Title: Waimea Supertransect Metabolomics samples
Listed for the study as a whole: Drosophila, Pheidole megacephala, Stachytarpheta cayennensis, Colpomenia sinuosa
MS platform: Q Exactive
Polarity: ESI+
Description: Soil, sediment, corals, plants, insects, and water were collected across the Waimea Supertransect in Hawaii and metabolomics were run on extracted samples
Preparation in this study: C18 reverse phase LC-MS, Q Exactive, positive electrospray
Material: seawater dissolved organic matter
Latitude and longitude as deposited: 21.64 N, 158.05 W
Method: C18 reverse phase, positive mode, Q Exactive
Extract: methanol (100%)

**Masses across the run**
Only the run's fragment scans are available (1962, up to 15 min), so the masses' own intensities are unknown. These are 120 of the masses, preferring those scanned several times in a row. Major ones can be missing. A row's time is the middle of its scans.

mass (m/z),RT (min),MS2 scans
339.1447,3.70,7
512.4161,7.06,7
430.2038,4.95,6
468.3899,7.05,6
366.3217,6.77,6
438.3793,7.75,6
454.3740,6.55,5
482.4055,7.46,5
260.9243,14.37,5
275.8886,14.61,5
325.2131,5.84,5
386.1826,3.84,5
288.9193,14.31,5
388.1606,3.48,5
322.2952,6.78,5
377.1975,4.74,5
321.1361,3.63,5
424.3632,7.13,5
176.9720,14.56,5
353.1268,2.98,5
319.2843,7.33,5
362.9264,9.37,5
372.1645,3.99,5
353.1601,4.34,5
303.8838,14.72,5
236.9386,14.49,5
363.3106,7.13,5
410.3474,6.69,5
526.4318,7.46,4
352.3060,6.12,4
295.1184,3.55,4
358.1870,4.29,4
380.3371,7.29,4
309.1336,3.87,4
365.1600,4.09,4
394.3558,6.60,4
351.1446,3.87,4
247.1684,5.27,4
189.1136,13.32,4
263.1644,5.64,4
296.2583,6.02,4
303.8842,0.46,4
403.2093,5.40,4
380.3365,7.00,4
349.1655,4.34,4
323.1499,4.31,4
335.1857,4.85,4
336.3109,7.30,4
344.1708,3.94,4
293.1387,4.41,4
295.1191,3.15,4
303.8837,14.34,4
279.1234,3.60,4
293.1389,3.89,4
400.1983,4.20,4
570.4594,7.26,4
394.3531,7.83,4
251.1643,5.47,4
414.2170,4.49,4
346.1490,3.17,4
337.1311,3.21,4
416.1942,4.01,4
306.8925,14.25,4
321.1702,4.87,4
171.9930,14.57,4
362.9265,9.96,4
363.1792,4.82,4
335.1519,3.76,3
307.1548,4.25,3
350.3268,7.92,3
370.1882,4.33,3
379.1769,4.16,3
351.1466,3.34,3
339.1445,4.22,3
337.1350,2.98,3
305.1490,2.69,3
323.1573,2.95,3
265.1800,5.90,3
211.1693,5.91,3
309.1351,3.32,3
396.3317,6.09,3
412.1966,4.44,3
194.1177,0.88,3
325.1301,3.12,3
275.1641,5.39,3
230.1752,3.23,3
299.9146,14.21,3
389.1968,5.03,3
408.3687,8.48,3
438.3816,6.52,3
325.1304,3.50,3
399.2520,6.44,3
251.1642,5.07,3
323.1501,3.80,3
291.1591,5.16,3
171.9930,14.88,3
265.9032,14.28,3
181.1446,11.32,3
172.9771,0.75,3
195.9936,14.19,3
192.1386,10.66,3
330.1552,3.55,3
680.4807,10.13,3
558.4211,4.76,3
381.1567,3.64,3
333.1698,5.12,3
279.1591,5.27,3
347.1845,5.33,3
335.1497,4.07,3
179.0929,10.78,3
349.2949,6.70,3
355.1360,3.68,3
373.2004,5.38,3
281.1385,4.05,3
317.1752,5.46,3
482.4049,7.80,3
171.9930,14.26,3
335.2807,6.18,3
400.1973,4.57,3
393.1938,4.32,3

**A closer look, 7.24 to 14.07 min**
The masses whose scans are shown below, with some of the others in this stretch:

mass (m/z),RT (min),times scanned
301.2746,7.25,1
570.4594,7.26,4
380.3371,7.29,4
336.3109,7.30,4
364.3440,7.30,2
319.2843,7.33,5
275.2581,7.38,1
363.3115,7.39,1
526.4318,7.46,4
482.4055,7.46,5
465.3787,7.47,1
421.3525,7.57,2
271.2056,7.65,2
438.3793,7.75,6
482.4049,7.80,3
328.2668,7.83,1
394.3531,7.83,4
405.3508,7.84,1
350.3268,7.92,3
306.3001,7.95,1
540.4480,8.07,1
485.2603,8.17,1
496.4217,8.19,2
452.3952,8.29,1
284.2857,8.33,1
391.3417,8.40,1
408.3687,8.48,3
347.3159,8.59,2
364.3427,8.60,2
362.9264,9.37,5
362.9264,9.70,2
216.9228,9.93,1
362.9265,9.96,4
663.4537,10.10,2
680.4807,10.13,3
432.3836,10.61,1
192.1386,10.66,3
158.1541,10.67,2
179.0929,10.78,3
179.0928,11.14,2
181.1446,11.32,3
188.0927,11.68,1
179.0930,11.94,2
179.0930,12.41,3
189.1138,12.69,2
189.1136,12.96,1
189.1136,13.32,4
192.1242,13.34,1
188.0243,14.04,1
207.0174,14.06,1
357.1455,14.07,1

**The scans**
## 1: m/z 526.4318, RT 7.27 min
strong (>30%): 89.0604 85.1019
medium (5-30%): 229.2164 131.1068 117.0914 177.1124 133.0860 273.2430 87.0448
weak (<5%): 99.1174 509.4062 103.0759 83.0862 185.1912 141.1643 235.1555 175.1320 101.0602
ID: [M+NH4]+ of C27H56O8; a weak lead is CCCCCCCCCCOCCOCCOCCOCCOCCOCCOCCOC(C)C or something close to it. Confidence 0.50. Class: Organooxygen compounds.
Fragment ions:
85.1019 = C6H13+
87.0448 = C4H7O2+
99.1174 = C7H15+
103.0759 = C5H11O2+
117.0914 = C6H13O2+
131.1068 = C7H15O2+
229.2164 = C14H29O2+
273.2430 = C16H33O3+
509.4062 = C27H57O8+ loss of NH3

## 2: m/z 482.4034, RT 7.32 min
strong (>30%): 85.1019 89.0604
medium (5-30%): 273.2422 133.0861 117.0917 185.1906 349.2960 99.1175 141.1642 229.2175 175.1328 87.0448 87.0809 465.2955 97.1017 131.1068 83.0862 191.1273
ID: [M+NH4]+ of C25H52O7; a weak lead is CCCCCCCCCCCCCOCCOCCOCCOCCOCCOCCO or something close to it. Confidence 0.50. Class: Organooxygen compounds.
Fragment ions:
83.0862 = C6H11+
85.1019 = C6H13+
87.0448 = C4H7O2+
87.0809 = C5H11O+
97.1017 = C7H13+
99.1175 = C7H15+
117.0917 = C6H13O2+
131.1068 = C7H15O2+
141.1642 = C10H21+
175.1328 = C9H19O3+
185.1906 = C12H25O+
229.2175 = C14H29O2+
349.2960 = C19H41O5+

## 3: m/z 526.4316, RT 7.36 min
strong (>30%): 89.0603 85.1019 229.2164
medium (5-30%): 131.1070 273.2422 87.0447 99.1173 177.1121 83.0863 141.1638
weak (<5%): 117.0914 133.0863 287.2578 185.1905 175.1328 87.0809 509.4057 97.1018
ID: [M+NH4]+ of C27H56O8; a weak lead is CCCCCCCCCCOCCOCCOCCOCCOCCOCCOCCOC(C)C or something close to it. Confidence 0.50. Class: Organooxygen compounds.
Fragment ions:
83.0863 = C6H11+
85.1019 = C6H13+
87.0447 = C4H7O2+
99.1173 = C7H15+
117.0914 = C6H13O2+
131.1070 = C7H15O2+
141.1638 = C10H21+
229.2164 = C14H29O2+
273.2422 = C16H33O3+
287.2578 = C17H35O3+

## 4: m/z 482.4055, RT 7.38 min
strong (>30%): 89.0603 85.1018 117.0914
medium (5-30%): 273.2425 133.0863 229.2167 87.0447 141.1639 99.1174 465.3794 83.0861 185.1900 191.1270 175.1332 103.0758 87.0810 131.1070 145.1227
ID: [M+NH4]+ of C25H52O7; a weak lead is CCCCCCCCCCCCCOCCOCCOCCOCCOCCOCCO or something close to it. Confidence 0.51. Class: Organooxygen compounds.
Fragment ions:
83.0861 = C6H11+
85.1018 = C6H13+
87.0447 = C4H7O2+
87.0810 = C5H11O+
99.1174 = C7H15+
103.0758 = C5H11O2+
117.0914 = C6H13O2+
131.1070 = C7H15O2+
141.1639 = C10H21+
145.1227 = C8H17O2+
175.1332 = C9H19O3+
185.1900 = C12H25O+
229.2167 = C14H29O2+
465.3794 = C25H53O7+ loss of NH3

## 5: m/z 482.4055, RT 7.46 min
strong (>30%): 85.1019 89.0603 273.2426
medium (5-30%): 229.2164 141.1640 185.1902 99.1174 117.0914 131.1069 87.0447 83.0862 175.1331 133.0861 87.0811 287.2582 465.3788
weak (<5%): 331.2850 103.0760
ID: [M+NH4]+ of C25H52O7; a weak lead is CCCCCCCCCCCCCOCCOCCOCCOCCOCCOCCO or something close to it. Confidence 0.51. Class: Organooxygen compounds.
Fragment ions:
83.0862 = C6H11+
85.1019 = C6H13+
87.0447 = C4H7O2+
87.0811 = C5H11O+
99.1174 = C7H15+
103.0760 = C5H11O2+
117.0914 = C6H13O2+
131.1069 = C7H15O2+
141.1640 = C10H21+
175.1331 = C9H19O3+
185.1902 = C12H25O+
229.2164 = C14H29O2+
465.3788 = C25H53O7+ loss of NH3

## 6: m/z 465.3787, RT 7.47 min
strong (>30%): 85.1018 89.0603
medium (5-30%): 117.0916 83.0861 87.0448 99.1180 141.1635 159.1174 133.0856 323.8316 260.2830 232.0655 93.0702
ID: Elutes with scan 2, and the two masses fit one molecule, C25H52O7, as [M+NH4]+ there and [M+H]+ here. The ion is then C25H53O7+.
Candidates for C25H52O7 [M+H]+, with the chance of each:
CCCCCCCCCCOCC(C)OCC(C)OCC(C)OCCOCCOCCO (in silico) 0.09
CCCCCCCCCCOCCOCCOCCOCCOCCOCCOC(C)C 0.08
CCCCCCCCCCCCCOCCOCCOCCOCCOCCOCCO 0.07
CCCCCCCCCCCOCC(C)OCC(C)OCCOCCOCCOCCO (in silico) 0.03
something else 0.73
Fragment ions:
83.0861 = C6H11+
85.1018 = C6H13+
87.0448 = C4H7O2+
93.0702 = C7H9+
99.1180 = C7H15+
117.0916 = C6H13O2+
141.1635 = C10H21+
159.1174 = C12H15+

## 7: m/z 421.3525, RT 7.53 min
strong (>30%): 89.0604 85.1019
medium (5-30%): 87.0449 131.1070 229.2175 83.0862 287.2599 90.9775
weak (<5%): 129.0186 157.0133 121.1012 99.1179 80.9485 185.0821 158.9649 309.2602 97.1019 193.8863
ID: C23H49O6+; most likely C23H48O6 as [M+H]+. No structure assigned. Confidence 0.84.
Fragment ions:
83.0862 = C6H11+
85.1019 = C6H13+
87.0449 = C4H7O2+
131.1070 = C7H15O2+
229.2175 = C14H29O2+
287.2599 = C17H35O3+

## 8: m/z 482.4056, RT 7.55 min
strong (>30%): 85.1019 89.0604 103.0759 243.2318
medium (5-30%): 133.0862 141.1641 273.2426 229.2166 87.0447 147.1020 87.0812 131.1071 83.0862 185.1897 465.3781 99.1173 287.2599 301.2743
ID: [M+NH4]+ of C25H52O7; a weak lead is CCCCCCCCCCCCCOCCOCCOCCOCCOCCOCCO or something close to it. Confidence 0.50. Class: Organooxygen compounds.
Fragment ions:
83.0862 = C6H11+
85.1019 = C6H13+
87.0447 = C4H7O2+
87.0812 = C5H11O+
99.1173 = C7H15+
103.0759 = C5H11O2+
131.1071 = C7H15O2+
141.1641 = C10H21+
147.1020 = C7H15O3+
185.1897 = C12H25O+
229.2166 = C14H29O2+
243.2318 = C15H31O2+
465.3781 = C25H53O7+ loss of NH3

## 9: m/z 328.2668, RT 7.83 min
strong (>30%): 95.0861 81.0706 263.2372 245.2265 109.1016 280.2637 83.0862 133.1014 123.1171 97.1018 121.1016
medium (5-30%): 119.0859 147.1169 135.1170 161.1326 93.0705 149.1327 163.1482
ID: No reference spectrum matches. Ranked ion formulas (unconfirmed): C19H38NOS+, score 0.31. Precursor loses CH4S to 280.2637. Small ions: 123.1171 C9H15+, 121.1016 C9H13+, 119.0859 C9H11+, 109.1016 C8H13+, 97.1018 C7H13+, 95.0861 C7H11+, 93.0705 C7H9+, 83.0862 C6H11+, 81.0706 C6H9+.

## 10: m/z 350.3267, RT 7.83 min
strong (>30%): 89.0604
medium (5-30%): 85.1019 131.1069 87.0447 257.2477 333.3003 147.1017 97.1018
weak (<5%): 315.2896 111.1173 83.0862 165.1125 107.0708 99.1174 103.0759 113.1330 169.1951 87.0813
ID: [M+NH4]+ of C19H40O4; a weak lead is 2-[2-(2-tridecoxyethoxy)ethoxy]ethanol, CCCCCCCCCCCCCOCCOCCOCCO or something close to it. Confidence 0.52. Class: Organooxygen compounds.
Candidates for C19H40O4 [M+NH4]+, with the chance of each:
2-[2-(2-tridecoxyethoxy)ethoxy]ethanol, CCCCCCCCCCCCCOCCOCCOCCO 0.28
2-[2-[2-(11-methyldodecoxy)ethoxy]ethoxy]ethanol, CC(C)CCCCCCCCCCOCCOCCOCCO 0.05
CCCCCCCCCCCCOCCCOCCOCCO (in silico) 0.03
something else 0.64
Fragment ions:
85.1019 = C6H13+
87.0447 = C4H7O2+
97.1018 = C7H13+
131.1069 = C7H15O2+
147.1017 = C7H15O3+
257.2477 = C16H33O2+
333.3003 = C19H41O4+ loss of NH3

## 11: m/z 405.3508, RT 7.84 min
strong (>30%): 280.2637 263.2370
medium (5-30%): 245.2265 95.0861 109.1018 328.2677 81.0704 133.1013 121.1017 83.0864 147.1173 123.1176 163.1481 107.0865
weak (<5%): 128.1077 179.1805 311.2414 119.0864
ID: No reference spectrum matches. No formula scored well. Small ions: 163.1481 C12H19+, 147.1173 C11H15+, 133.1013 C10H13+, 123.1176 C9H15+, 121.1017 C9H13+, 109.1018 C8H13+, 107.0865 C8H11+, 95.0861 C7H11+, 83.0864 C6H11+, 81.0704 C6H9+.

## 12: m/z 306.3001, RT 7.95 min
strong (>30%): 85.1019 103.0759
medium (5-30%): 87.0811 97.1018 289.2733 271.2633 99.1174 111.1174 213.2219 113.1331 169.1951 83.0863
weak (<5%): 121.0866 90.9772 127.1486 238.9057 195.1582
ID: Tentative composition C17H40NO3+. Confidence 0.81.
Fragment ions:
83.0863 = C6H11+
85.1019 = C6H13+
87.0811 = C5H11O+
97.1018 = C7H13+
99.1174 = C7H15+
103.0759 = C5H11O2+
111.1174 = C8H15+
113.1331 = C8H17+
213.2219 = C14H29O+
271.2633 = C17H35O2+ loss of H2O + NH3

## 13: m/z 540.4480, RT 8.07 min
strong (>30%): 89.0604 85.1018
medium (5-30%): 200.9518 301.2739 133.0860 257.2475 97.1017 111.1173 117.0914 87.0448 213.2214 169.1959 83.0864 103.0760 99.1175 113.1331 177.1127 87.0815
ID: [M+NH4]+ of C28H58O8; a weak lead is CCCCCCCCCCCCCCOCCOCCOCCOCCOCCOCCOCCO or something close to it. Confidence 0.52. Class: Organooxygen compounds.
Candidates for C28H58O8 [M+NH4]+, with the chance of each:
CCCCCCCCCCCCCCOCCOCCOCCOCCOCCOCCOCCO 0.16
CCCCCCCCCCCCOCC(C)OCC(C)OCCOCCOCCOCCOCCO 0.06
something else 0.78
Fragment ions:
83.0864 = C6H11+
85.1018 = C6H13+
87.0448 = C4H7O2+
87.0815 = C5H11O+
97.1017 = C7H13+
99.1175 = C7H15+
103.0760 = C5H11O2+
111.1173 = C8H15+
113.1331 = C8H17+
117.0914 = C6H13O2+
169.1959 = C12H25+
213.2214 = C14H29O+
257.2475 = C16H33O2+

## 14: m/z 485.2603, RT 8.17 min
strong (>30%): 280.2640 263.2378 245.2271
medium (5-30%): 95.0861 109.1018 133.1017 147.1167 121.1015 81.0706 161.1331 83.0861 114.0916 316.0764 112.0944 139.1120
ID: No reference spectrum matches. Ranked ion formulas (unconfirmed): C22H37N4O8+, score 0.22. Small ions: 161.1331 C12H17+, 147.1167 C11H15+, 133.1017 C10H13+, 121.1015 C9H13+, 109.1018 C8H13+, 95.0861 C7H11+, 83.0861 C6H11+, 81.0706 C6H9+.

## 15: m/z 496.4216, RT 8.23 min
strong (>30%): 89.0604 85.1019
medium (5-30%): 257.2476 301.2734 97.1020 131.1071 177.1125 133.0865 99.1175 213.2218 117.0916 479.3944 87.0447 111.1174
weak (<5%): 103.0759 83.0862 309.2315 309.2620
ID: [M+NH4]+ of C26H54O7; a weak lead is 3,6,9,12,15,18-Hexaoxadotriacontan-1-ol, CCCCCCCCCCCCCCOCCOCCOCCOCCOCCOCCO or something close to it. Confidence 0.53. Class: Organooxygen compounds.
Candidates for C26H54O7 [M+NH4]+, with the chance of each:
3,6,9,12,15,18-Hexaoxadotriacontan-1-ol, CCCCCCCCCCCCCCOCCOCCOCCOCCOCCOCCO 0.19
CCCCCCCCCCCCOCCOCCOCCOCCOCC(C)OCC(C)O (in silico) 0.04
something else 0.77
Fragment ions:
83.0862 = C6H11+
85.1019 = C6H13+
87.0447 = C4H7O2+
97.1020 = C7H13+
99.1175 = C7H15+
103.0759 = C5H11O2+
111.1174 = C8H15+
117.0916 = C6H13O2+
131.1071 = C7H15O2+
213.2218 = C14H29O+
257.2476 = C16H33O2+
479.3944 = C26H55O7+ loss of NH3

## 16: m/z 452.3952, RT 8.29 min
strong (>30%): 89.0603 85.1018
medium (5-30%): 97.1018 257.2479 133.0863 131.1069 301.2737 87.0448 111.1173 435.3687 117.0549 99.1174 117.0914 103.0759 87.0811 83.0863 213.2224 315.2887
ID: [M+NH4]+ of C24H50O6; a weak lead is CCCCCCCCCCCCCCOCCOCCOCCOCCOCCO or something close to it. Confidence 0.52. Class: Organooxygen compounds.
Fragment ions:
83.0863 = C6H11+
85.1018 = C6H13+
87.0448 = C4H7O2+
87.0811 = C5H11O+
97.1018 = C7H13+
99.1174 = C7H15+
103.0759 = C5H11O2+
111.1173 = C8H15+
117.0549 = C5H9O3+
117.0914 = C6H13O2+
131.1069 = C7H15O2+
213.2224 = C14H29O+
435.3687 = C24H51O6+ loss of NH3

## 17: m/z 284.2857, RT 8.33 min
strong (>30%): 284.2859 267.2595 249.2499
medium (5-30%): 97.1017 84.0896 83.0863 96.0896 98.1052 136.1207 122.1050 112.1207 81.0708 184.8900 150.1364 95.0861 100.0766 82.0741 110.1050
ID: Tentative composition C18H36NO+. What was isolated is the M+2 isotope of that ion.

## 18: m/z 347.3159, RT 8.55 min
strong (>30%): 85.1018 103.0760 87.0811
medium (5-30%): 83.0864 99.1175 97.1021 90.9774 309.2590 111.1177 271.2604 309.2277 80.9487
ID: C20H43O4+; most likely C20H42O4 as [M+H]+. No structure assigned. Confidence 0.94. Class: Organooxygen compounds.
Candidates for C20H42O4 [M+H]+, with the chance of each:
2-[2-(2-tetradecoxyethoxy)ethoxy]ethanol, CCCCCCCCCCCCCCOCCOCCOCCO 0.16
CCCCCCCCCCCCOCCOCC(C)OCC(C)O (in silico) 0.05
something else 0.79
Fragment ions:
83.0864 = C6H11+
85.1018 = C6H13+
87.0811 = C5H11O+
97.1021 = C7H13+
99.1175 = C7H15+
103.0760 = C5H11O2+
111.1177 = C8H15+

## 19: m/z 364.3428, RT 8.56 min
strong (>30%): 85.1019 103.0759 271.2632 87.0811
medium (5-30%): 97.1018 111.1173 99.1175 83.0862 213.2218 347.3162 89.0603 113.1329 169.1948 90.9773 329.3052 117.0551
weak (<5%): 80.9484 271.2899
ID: Elutes with scan 18, and the two masses fit one molecule, C20H42O4, as [M+H]+ there and [M+NH4]+ here. The ion is then C20H46NO4+.
Candidates for C20H42O4 [M+NH4]+, with the chance of each:
2-[2-(2-tetradecoxyethoxy)ethoxy]ethanol, CCCCCCCCCCCCCCOCCOCCOCCO 0.10
CCCCCCCCCCCCOCCOCC(C)OCC(C)O (in silico) 0.06
something else 0.84
Fragment ions:
83.0862 = C6H11+
85.1019 = C6H13+
87.0811 = C5H11O+
97.1018 = C7H13+
99.1175 = C7H15+
103.0759 = C5H11O2+
111.1173 = C8H15+
113.1329 = C8H17+
117.0551 = C5H9O3+
169.1948 = C12H25+
271.2632 = C17H35O2+
329.3052 = C20H41O3+ loss of H2O + NH3
347.3162 = C20H43O4+ loss of NH3

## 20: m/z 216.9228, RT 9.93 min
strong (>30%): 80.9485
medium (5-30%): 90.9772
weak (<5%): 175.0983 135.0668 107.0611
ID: Likely inorganic or metal-containing ion. Confidence 0.80.

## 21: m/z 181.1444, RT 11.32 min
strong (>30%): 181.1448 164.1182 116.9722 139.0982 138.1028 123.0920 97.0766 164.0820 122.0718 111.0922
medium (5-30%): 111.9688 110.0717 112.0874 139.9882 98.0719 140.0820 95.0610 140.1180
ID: Tentative composition C9H17N4+. Confidence 0.88.
Fragment ions:
95.0610 = C5H7N2+ loss of C4H10N2
97.0766 = C5H9N2+ loss of C4H8N2
98.0719 = C4H8N3+ loss of C5H9N
110.0717 = C5H8N3+ loss of C4H9N
111.0922 = C6H11N2+ loss of C3H6N2
112.0874 = C5H10N3+ loss of C4H7N
122.0718 = C6H8N3+ loss of C3H9N
123.0920 = C7H11N2+ loss of C2H6N2
138.1028 = C7H12N3+ loss of C2H5N
139.0982 = C6H11N4+ loss of C3H6
140.1180 = C7H14N3+ loss of C2H3N
164.1182 = C9H14N3+ loss of NH3
181.1448 = C9H17N4+ precursor

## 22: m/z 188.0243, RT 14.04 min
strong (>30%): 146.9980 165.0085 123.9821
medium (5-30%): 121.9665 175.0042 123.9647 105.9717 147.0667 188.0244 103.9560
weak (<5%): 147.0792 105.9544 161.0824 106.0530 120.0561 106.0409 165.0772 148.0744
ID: Likely iron adduct ion: FeC5H12N2O2+. Confidence 0.65.

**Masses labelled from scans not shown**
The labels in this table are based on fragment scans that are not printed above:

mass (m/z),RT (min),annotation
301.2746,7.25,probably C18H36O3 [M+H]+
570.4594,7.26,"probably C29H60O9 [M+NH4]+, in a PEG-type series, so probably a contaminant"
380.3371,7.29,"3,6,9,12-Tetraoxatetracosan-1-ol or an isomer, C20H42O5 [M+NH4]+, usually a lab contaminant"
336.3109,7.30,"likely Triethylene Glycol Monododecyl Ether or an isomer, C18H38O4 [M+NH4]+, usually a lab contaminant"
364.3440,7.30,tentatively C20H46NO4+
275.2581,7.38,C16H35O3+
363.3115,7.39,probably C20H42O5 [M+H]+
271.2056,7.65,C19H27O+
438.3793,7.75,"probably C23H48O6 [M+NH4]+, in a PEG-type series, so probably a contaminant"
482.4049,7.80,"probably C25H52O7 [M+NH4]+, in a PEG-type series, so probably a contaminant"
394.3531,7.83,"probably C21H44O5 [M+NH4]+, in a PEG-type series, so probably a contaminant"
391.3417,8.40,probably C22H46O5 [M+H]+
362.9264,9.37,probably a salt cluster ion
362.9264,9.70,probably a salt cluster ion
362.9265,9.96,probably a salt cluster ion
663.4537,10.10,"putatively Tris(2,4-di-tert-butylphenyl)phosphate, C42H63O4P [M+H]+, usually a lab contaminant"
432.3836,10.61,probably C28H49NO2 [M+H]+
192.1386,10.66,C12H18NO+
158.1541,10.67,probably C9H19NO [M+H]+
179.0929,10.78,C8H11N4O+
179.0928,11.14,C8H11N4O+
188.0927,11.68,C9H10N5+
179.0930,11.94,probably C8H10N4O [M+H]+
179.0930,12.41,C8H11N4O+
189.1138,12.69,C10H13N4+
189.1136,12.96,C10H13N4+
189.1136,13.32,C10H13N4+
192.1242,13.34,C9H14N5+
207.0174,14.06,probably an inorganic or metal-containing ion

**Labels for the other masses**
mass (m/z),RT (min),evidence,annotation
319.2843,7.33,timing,"probably [M+H]+ of the molecule that gives 336.3109 (likely Triethylene Glycol Monododecyl Ether or an isomer), usually a lab contaminant"
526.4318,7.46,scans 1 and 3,"tentatively CCCCCCCCCCOCCOCCOCCOCCOCCOCCOCCOC(C)C or an isomer, C27H56O8 [M+NH4]+, usually a lab contaminant"
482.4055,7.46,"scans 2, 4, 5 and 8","tentatively CCCCCCCCCCCCCOCCOCCOCCOCCOCCOCCO or an isomer, C25H52O7 [M+NH4]+, usually a lab contaminant"
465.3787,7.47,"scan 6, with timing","probably [M+H]+ of the molecule that gives 482.4055 (tentatively CCCCCCCCCCCCCOCCOCCOCCOCCOCCOCCO or an isomer), usually a lab contaminant"
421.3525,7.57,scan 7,probably C23H48O6 [M+H]+
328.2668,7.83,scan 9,not assigned
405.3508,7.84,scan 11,not assigned
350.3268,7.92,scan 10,"tentatively 2-[2-(2-tridecoxyethoxy)ethoxy]ethanol or an isomer, C19H40O4 [M+NH4]+, usually a lab contaminant"
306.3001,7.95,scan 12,"tentatively C17H40NO3+, in a PEG-type series, so probably a contaminant"
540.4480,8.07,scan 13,"tentatively CCCCCCCCCCCCCCOCCOCCOCCOCCOCCOCCOCCO or an isomer, C28H58O8 [M+NH4]+, usually a lab contaminant"
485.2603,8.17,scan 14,not assigned
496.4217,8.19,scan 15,"tentatively 3,6,9,12,15,18-Hexaoxadotriacontan-1-ol or an isomer, C26H54O7 [M+NH4]+, usually a lab contaminant"
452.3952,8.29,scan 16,"tentatively CCCCCCCCCCCCCCOCCOCCOCCOCCOCCO or an isomer, C24H50O6 [M+NH4]+, usually a lab contaminant"
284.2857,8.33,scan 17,perhaps an isotope peak of C18H36NO+
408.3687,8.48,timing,probably [M+NH4]+ of the molecule that gives 391.3417 (C22H46O5)
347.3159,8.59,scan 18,probably C20H42O4 [M+H]+
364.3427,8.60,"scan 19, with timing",probably [M+NH4]+ of the molecule that gives 347.3159 (C20H42O4)
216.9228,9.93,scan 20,probably an inorganic or metal-containing ion
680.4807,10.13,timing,"probably [M+NH4]+ of the molecule that gives 663.4537 (putatively Tris(2,4-di-tert-butylphenyl)phosphate), usually a lab contaminant"
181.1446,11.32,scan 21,tentatively C9H17N4+
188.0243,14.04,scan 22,probably an iron adduct ion
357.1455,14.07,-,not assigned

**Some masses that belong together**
- At 7.30 min, 2 masses probably come from one molecule, likely Triethylene Glycol Monododecyl Ether or an isomer (C18H38O4), usually a lab contaminant: 336.3109 [M+NH4]+ and 319.2843 [M+H]+.
- At 7.46 min, 2 masses probably come from one molecule, tentatively CCCCCCCCCCCCCOCCOCCOCCOCCOCCOCCO or an isomer (C25H52O7), usually a lab contaminant: 482.4055 [M+NH4]+ and 465.3787 [M+H]+.
- At 8.40 min, 2 masses probably come from one molecule, C22H46O5: 391.3417 [M+H]+ and 408.3687 [M+NH4]+.
- At 8.59 min, 2 masses probably come from one molecule, C20H42O4: 347.3159 [M+H]+ and 364.3427 [M+NH4]+.
- At 10.10 min, 2 masses probably come from one molecule, putatively Tris(2,4-di-tert-butylphenyl)phosphate (C42H63O4P), usually a lab contaminant: 663.4537 [M+H]+ and 680.4807 [M+NH4]+.